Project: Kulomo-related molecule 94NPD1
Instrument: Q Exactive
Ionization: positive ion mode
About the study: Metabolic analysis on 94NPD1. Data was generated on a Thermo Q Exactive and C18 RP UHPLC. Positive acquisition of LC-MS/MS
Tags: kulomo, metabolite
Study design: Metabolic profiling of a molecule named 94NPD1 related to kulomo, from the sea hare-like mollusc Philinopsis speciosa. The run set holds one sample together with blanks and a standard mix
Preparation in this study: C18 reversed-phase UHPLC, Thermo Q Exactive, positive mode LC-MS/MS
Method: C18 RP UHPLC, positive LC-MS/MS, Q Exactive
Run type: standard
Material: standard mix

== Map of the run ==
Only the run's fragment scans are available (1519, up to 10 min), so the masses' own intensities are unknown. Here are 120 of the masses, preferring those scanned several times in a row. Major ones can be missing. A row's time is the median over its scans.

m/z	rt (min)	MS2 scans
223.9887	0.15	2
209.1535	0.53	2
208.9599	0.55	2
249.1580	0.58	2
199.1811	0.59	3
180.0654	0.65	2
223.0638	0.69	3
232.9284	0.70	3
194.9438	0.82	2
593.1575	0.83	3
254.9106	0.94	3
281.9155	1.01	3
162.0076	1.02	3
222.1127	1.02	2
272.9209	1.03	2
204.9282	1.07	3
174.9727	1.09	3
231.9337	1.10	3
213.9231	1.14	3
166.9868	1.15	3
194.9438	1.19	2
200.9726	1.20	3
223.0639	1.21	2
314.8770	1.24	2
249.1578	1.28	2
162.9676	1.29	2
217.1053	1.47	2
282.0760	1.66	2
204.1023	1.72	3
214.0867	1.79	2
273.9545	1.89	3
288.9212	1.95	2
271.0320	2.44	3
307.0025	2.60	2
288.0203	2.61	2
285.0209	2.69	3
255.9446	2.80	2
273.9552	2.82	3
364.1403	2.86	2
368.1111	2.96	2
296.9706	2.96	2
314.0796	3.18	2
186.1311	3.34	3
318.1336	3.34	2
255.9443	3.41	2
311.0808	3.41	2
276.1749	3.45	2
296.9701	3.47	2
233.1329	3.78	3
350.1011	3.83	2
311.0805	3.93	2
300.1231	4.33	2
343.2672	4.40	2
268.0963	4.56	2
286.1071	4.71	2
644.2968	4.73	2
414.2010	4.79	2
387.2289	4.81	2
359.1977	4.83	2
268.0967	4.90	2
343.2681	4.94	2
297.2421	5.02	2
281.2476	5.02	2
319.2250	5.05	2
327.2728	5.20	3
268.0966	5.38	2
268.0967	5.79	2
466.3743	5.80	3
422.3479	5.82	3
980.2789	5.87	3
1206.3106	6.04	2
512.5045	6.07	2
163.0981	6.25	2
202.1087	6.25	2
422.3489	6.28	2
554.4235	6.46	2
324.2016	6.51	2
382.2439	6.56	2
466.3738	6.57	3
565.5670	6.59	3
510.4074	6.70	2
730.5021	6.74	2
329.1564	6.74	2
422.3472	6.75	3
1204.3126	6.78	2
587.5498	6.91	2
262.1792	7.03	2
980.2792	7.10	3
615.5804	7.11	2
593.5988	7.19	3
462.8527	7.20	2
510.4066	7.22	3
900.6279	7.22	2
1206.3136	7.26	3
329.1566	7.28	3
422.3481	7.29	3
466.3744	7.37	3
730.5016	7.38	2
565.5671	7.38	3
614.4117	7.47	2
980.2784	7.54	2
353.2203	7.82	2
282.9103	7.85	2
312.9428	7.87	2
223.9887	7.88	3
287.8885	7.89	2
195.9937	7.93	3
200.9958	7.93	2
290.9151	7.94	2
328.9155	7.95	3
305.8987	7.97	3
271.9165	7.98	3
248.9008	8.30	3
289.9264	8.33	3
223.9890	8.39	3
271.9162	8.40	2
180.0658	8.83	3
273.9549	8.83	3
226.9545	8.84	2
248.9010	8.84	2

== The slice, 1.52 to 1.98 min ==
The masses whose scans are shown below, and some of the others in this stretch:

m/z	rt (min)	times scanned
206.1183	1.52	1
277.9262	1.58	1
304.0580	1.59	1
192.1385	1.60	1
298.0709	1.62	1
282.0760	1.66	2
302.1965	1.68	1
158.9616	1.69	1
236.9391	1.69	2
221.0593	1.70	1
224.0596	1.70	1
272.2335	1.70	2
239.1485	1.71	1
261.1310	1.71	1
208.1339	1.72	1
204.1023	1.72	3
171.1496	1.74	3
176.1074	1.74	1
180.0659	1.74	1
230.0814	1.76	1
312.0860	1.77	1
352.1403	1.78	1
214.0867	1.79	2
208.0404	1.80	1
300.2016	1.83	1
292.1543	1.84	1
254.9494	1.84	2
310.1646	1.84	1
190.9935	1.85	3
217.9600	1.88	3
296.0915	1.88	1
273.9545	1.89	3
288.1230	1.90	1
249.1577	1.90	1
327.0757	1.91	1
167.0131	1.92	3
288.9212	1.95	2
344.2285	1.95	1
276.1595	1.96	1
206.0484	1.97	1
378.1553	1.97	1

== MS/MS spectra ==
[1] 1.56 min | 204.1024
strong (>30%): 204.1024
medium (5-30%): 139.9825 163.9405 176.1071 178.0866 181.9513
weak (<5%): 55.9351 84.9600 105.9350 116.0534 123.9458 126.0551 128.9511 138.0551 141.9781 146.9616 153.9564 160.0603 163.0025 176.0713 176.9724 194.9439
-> Tentative composition C12H14NO2+. This scan alone may not settle the call.

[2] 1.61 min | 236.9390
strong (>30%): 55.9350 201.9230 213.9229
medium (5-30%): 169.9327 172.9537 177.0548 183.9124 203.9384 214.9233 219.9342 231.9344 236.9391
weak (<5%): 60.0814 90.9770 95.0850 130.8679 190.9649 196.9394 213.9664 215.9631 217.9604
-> Likely inorganic or metal-containing ion. Estimated probability 0.80.

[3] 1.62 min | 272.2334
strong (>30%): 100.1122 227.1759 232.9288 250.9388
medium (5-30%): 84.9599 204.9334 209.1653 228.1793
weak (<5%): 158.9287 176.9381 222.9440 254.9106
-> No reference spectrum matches. Formula: undetermined. Precursor loses C2H7N to 227.1759. Low-mass fragments fit 100.1122 C6H14N+.

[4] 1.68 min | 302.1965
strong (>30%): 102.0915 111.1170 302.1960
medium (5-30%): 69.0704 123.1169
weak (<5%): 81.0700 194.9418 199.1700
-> [M+H]+ of C15H27NO5; best candidate, uncertain: CC1(C)CC(OC(=O)CCC(=O)O)CC(C)(C)N1CCO. Estimated probability 0.68.
Candidates for C15H27NO5 [M+H]+, with the chance of each: 0.68 CC1(C)CC(OC(=O)CCC(=O)O)CC(C)(C)N1CCO | 0.32 not listed
Fragment ions: 302.1960 C15H28NO5+ (precursor) | 199.1700 C12H23O2+ | 123.1169 C9H15+ | 111.1170 C8H15+ | 102.0915 C5H12NO+ | 81.0700 C6H9+ | 69.0704 C5H9+

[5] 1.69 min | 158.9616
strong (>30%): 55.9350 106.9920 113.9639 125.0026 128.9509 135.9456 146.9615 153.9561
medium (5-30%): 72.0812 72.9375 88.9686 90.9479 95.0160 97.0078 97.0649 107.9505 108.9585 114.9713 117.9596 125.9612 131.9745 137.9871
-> Likely salt cluster ion. Estimated probability 0.80.

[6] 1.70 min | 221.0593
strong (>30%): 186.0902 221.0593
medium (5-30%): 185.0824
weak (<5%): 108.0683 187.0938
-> Ion C10H10ClN4+, likely [M+H]+ of C10H9ClN4; structure open. Estimated probability 0.98.
Candidates for C10H9ClN4 [M+H]+, with the chance of each: 0.15 4-N-(6-chloropyridazin-3-yl)benzene-1,4-diamine, Nc1ccc(Nc2ccc(Cl)nn2)cc1 | 0.04 4-N-(5-chloropyrimidin-2-yl)benzene-1,4-diamine, Nc1ccc(Nc2ncc(Cl)cn2)cc1 | 0.03 Nc1ccc(Nc2nccc(Cl)n2)cc1 (in silico) | 0.78 not listed
Fragment ions: 221.0593 C10H10ClN4+ (precursor) | 186.0902 C10H10N4+• | 185.0824 C10H9N4+ (HCl lost)

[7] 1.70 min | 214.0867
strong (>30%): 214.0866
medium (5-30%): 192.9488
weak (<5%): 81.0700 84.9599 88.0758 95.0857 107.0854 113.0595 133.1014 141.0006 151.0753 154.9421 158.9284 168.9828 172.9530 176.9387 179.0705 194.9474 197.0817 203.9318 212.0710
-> Tentative composition C13H12NO2+. May be an in-source fragment.

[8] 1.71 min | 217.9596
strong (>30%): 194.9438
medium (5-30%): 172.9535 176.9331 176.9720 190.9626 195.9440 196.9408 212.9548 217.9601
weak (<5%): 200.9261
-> Likely inorganic or metal-containing ion. Estimated probability 0.80.

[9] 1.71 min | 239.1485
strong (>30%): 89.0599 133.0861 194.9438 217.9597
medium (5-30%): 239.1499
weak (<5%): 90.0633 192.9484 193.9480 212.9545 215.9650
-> [M+H]+ of C10H22O6; probably pentaethylene glycol, OCCOCCOCCOCCOCCO or a near isomer. Estimated probability 0.79. Class: Organooxygen compounds.
Candidates for C10H22O6 [M+H]+, with the chance of each: 0.37 pentaethylene glycol, OCCOCCOCCOCCOCCO | 0.63 not listed
Fragment ions: 239.1499 C10H23O6+ (precursor) | 133.0861 C6H13O3+ | 89.0599 C4H9O2+

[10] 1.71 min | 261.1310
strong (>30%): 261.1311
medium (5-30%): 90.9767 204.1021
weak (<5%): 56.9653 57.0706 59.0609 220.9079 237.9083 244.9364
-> Appears at about the same time as scan 9, and together they fit one molecule, C10H22O6, as [M+H]+ there and [M+Na]+ here. So this ion is probably C10H22NaO6+.

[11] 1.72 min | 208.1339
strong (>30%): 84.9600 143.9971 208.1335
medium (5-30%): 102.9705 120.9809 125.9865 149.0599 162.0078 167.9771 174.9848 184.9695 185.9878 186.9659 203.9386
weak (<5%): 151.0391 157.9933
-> Tentative composition C12H18NO2+. Some main peaks are unassigned, so the spectrum may be mixed.

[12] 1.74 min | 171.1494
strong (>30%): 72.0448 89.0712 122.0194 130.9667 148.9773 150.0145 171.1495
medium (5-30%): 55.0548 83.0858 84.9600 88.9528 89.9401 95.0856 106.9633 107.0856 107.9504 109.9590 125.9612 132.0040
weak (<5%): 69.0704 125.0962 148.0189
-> Tentative composition C9H19N2O+. This scan alone may not settle the call. Some main peaks are unassigned, so the spectrum may be mixed.

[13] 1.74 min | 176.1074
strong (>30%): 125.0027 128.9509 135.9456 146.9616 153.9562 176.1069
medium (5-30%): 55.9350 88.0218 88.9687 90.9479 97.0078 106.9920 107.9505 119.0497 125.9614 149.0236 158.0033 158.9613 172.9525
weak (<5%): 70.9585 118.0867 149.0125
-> Tentative composition C11H14NO+. This ion alone may not settle the call. Some main peaks are unassigned, so the spectrum may be mixed.

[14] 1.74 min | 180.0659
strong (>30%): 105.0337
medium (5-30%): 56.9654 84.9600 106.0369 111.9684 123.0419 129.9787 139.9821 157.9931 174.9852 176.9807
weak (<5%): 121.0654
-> Ion formula C9H10NO3+; adduct and structure open. Estimated probability 1.00.
Fragment ions: 105.0337 C7H5O+ (C2H5NO2 lost)

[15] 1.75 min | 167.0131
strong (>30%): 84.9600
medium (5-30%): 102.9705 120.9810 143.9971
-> Likely inorganic or metal-containing ion. Estimated probability 0.80.

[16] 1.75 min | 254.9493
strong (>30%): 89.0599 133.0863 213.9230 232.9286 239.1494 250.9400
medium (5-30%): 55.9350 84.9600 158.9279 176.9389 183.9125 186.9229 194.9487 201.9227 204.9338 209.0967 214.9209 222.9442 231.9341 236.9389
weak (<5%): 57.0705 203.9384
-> Likely inorganic or metal-containing ion. Estimated probability 0.80.

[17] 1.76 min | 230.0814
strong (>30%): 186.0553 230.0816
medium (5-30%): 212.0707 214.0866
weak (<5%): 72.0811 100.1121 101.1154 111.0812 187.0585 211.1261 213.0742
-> Ion formula C13H12NO3+; adduct and structure open. Estimated probability 1.00.
Fragment ions: 230.0816 C13H12NO3+ (precursor) | 212.0707 C13H10NO2+ (H2O lost) | 186.0553 C11H8NO2+ (C2H4O lost)

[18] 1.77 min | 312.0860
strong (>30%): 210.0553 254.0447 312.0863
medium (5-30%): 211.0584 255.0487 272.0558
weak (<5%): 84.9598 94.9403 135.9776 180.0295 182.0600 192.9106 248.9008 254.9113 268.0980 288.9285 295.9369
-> Tentative composition C17H14NO5+. Estimated probability 0.62.
Candidates for C17H13NO5 [M+H]+, with the chance of each: 0.13 CC1(C)OC(=O)C(=Cc2cc3[nH]c4ccccc4c3o2)C(=O)O1 (in silico) | 0.87 not listed
Fragment ions: 312.0863 C17H14NO5+ (precursor) | 272.0558 C14H10NO5+ (C3H4 lost) | 268.0980 C16H14NO3+ (CO2 lost) | 254.0447 C14H8NO4+ (C3H6O lost) | 210.0553 C13H8NO2+ | 182.0600 C12H8NO+

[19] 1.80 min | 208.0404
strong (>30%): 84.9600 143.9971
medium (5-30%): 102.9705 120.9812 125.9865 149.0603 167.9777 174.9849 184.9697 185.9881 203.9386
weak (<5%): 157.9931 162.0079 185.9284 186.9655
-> Probably not a sample metabolite as such: calcium adduct ion, CaC7H10N3O2+. Estimated probability 0.66.

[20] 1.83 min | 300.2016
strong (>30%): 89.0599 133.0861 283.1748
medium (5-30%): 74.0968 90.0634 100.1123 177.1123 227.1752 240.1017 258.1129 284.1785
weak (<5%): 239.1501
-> C12H26O7, seen as [M+NH4]+; assigned to Hexaethylene glycol, OCCOCCOCCOCCOCCOCCO. Estimated probability 0.92. Class: Organooxygen compounds.
Candidates for C12H26O7 [M+NH4]+, with the chance of each: 0.92 Hexaethylene glycol, OCCOCCOCCOCCOCCOCCO | 0.08 not listed
Fragment ions: 283.1748 C12H27O7+ (NH3 lost) | 133.0861 C6H13O3+ | 89.0599 C4H9O2+

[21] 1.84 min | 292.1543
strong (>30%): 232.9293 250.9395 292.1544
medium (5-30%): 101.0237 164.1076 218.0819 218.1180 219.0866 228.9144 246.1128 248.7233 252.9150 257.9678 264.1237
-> Ion formula C16H22NO4+; adduct and structure open. This ion alone may not settle the call.

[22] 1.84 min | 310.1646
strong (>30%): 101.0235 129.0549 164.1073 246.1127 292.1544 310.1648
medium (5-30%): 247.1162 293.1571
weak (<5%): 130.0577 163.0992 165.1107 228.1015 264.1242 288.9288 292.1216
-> Ion formula C16H24NO5+; adduct and structure open. Estimated probability 0.99.
Fragment ions: 310.1648 C16H24NO5+ (precursor) | 292.1544 C16H22NO4+ (H2O lost) | 246.1127 C14H16NO3+ | 164.1073 C10H14NO+ | 129.0549 C6H9O3+ | 101.0235 C4H5O3+

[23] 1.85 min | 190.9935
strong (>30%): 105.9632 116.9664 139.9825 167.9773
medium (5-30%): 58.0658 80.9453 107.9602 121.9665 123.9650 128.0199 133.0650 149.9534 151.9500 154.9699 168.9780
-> Likely inorganic or metal-containing ion. Estimated probability 0.80.

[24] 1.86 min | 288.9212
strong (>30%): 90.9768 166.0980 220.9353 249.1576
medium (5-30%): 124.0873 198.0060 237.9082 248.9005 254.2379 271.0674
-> Likely inorganic or metal-containing ion. Estimated probability 0.80.

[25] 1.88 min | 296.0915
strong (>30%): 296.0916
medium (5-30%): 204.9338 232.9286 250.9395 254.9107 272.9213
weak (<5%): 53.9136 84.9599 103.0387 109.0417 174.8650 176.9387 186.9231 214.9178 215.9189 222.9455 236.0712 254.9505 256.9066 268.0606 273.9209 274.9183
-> Likely inorganic or metal-containing ion. Estimated probability 0.80.

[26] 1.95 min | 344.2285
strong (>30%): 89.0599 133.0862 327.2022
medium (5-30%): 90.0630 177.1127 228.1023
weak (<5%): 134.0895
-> C14H30O8, seen as [M+NH4]+; assigned to heptaethylene glycol, OCCOCCOCCOCCOCCOCCOCCO. Estimated probability 0.96. Class: Organooxygen compounds.
Candidates for C14H30O8 [M+NH4]+, with the chance of each: 0.96 heptaethylene glycol, OCCOCCOCCOCCOCCOCCOCCO | 0.04 not listed
Fragment ions: 327.2022 C14H31O8+ (NH3 lost) | 177.1127 C8H17O4+ | 133.0862 C6H13O3+ | 89.0599 C4H9O2+

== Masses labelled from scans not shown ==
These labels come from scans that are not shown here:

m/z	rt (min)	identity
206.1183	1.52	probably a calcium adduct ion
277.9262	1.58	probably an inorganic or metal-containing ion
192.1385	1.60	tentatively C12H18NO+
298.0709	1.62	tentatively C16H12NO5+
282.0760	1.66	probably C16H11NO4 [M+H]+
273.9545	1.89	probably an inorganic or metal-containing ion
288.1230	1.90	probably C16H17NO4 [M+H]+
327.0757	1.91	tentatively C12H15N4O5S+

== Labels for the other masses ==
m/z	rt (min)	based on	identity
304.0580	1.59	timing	probably [M+Na]+ of the molecule that gives 282.0760 (C16H11NO4)
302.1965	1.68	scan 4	tentatively CC1(C)CC(OC(=O)CCC(=O)O)CC(C)(C)N1CCO, C15H27NO5 [M+H]+, usually a lab contaminant
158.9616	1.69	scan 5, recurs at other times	probably a salt cluster ion (perhaps background, or a peak's tail)
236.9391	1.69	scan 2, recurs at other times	probably an inorganic or metal-containing ion (perhaps background, or a peak's tail)
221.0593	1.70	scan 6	probably C10H9ClN4 [M+H]+
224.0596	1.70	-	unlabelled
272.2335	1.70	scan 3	unlabelled
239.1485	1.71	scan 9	likely pentaethylene glycol or an isomer, C10H22O6 [M+H]+, usually a lab contaminant
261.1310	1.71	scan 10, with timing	probably [M+Na]+ of the molecule that gives 239.1485 (likely pentaethylene glycol or an isomer), usually a lab contaminant
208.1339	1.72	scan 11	tentatively C12H18NO2+ (the spectrum may be mixed)
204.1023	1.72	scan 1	tentatively C12H14NO2+
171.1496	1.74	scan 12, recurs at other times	tentatively C9H19N2O+ (the spectrum may be mixed) (perhaps background, or a peak's tail)
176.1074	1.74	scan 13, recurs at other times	tentatively C11H14NO+ (the spectrum may be mixed) (perhaps background, or a peak's tail)
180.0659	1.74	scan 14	C9H10NO3+
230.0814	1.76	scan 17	C13H12NO3+
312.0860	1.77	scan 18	tentatively C17H14NO5+
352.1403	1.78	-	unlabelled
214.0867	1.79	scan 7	tentatively C13H12NO2+
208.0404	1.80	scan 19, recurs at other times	probably a calcium adduct ion (perhaps background, or a peak's tail)
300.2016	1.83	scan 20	Hexaethylene glycol, C12H26O7 [M+NH4]+, usually a lab contaminant
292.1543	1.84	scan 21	probably C16H22NO4+
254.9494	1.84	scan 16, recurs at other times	probably an inorganic or metal-containing ion (perhaps background, or a peak's tail)
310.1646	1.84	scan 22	C16H24NO5+
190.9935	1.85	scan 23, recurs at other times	probably an inorganic or metal-containing ion (perhaps background, or a peak's tail)
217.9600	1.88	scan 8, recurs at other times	probably an inorganic or metal-containing ion (perhaps background, or a peak's tail)
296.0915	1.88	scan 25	probably an inorganic or metal-containing ion
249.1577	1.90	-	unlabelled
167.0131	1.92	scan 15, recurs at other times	probably an inorganic or metal-containing ion (perhaps background, or a peak's tail)
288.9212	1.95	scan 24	probably an inorganic or metal-containing ion
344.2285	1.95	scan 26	heptaethylene glycol, C14H30O8 [M+NH4]+, usually a lab contaminant
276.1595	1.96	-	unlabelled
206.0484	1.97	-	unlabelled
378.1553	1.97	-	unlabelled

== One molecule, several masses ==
- At 1.66 min, 2 masses probably come from one molecule, C16H11NO4: 282.0760 [M+H]+ and 304.0580 [M+Na]+.
- At 1.71 min, 2 masses probably come from one molecule, likely pentaethylene glycol or an isomer (C10H22O6), usually a lab contaminant: 239.1485 [M+H]+ and 261.1310 [M+Na]+.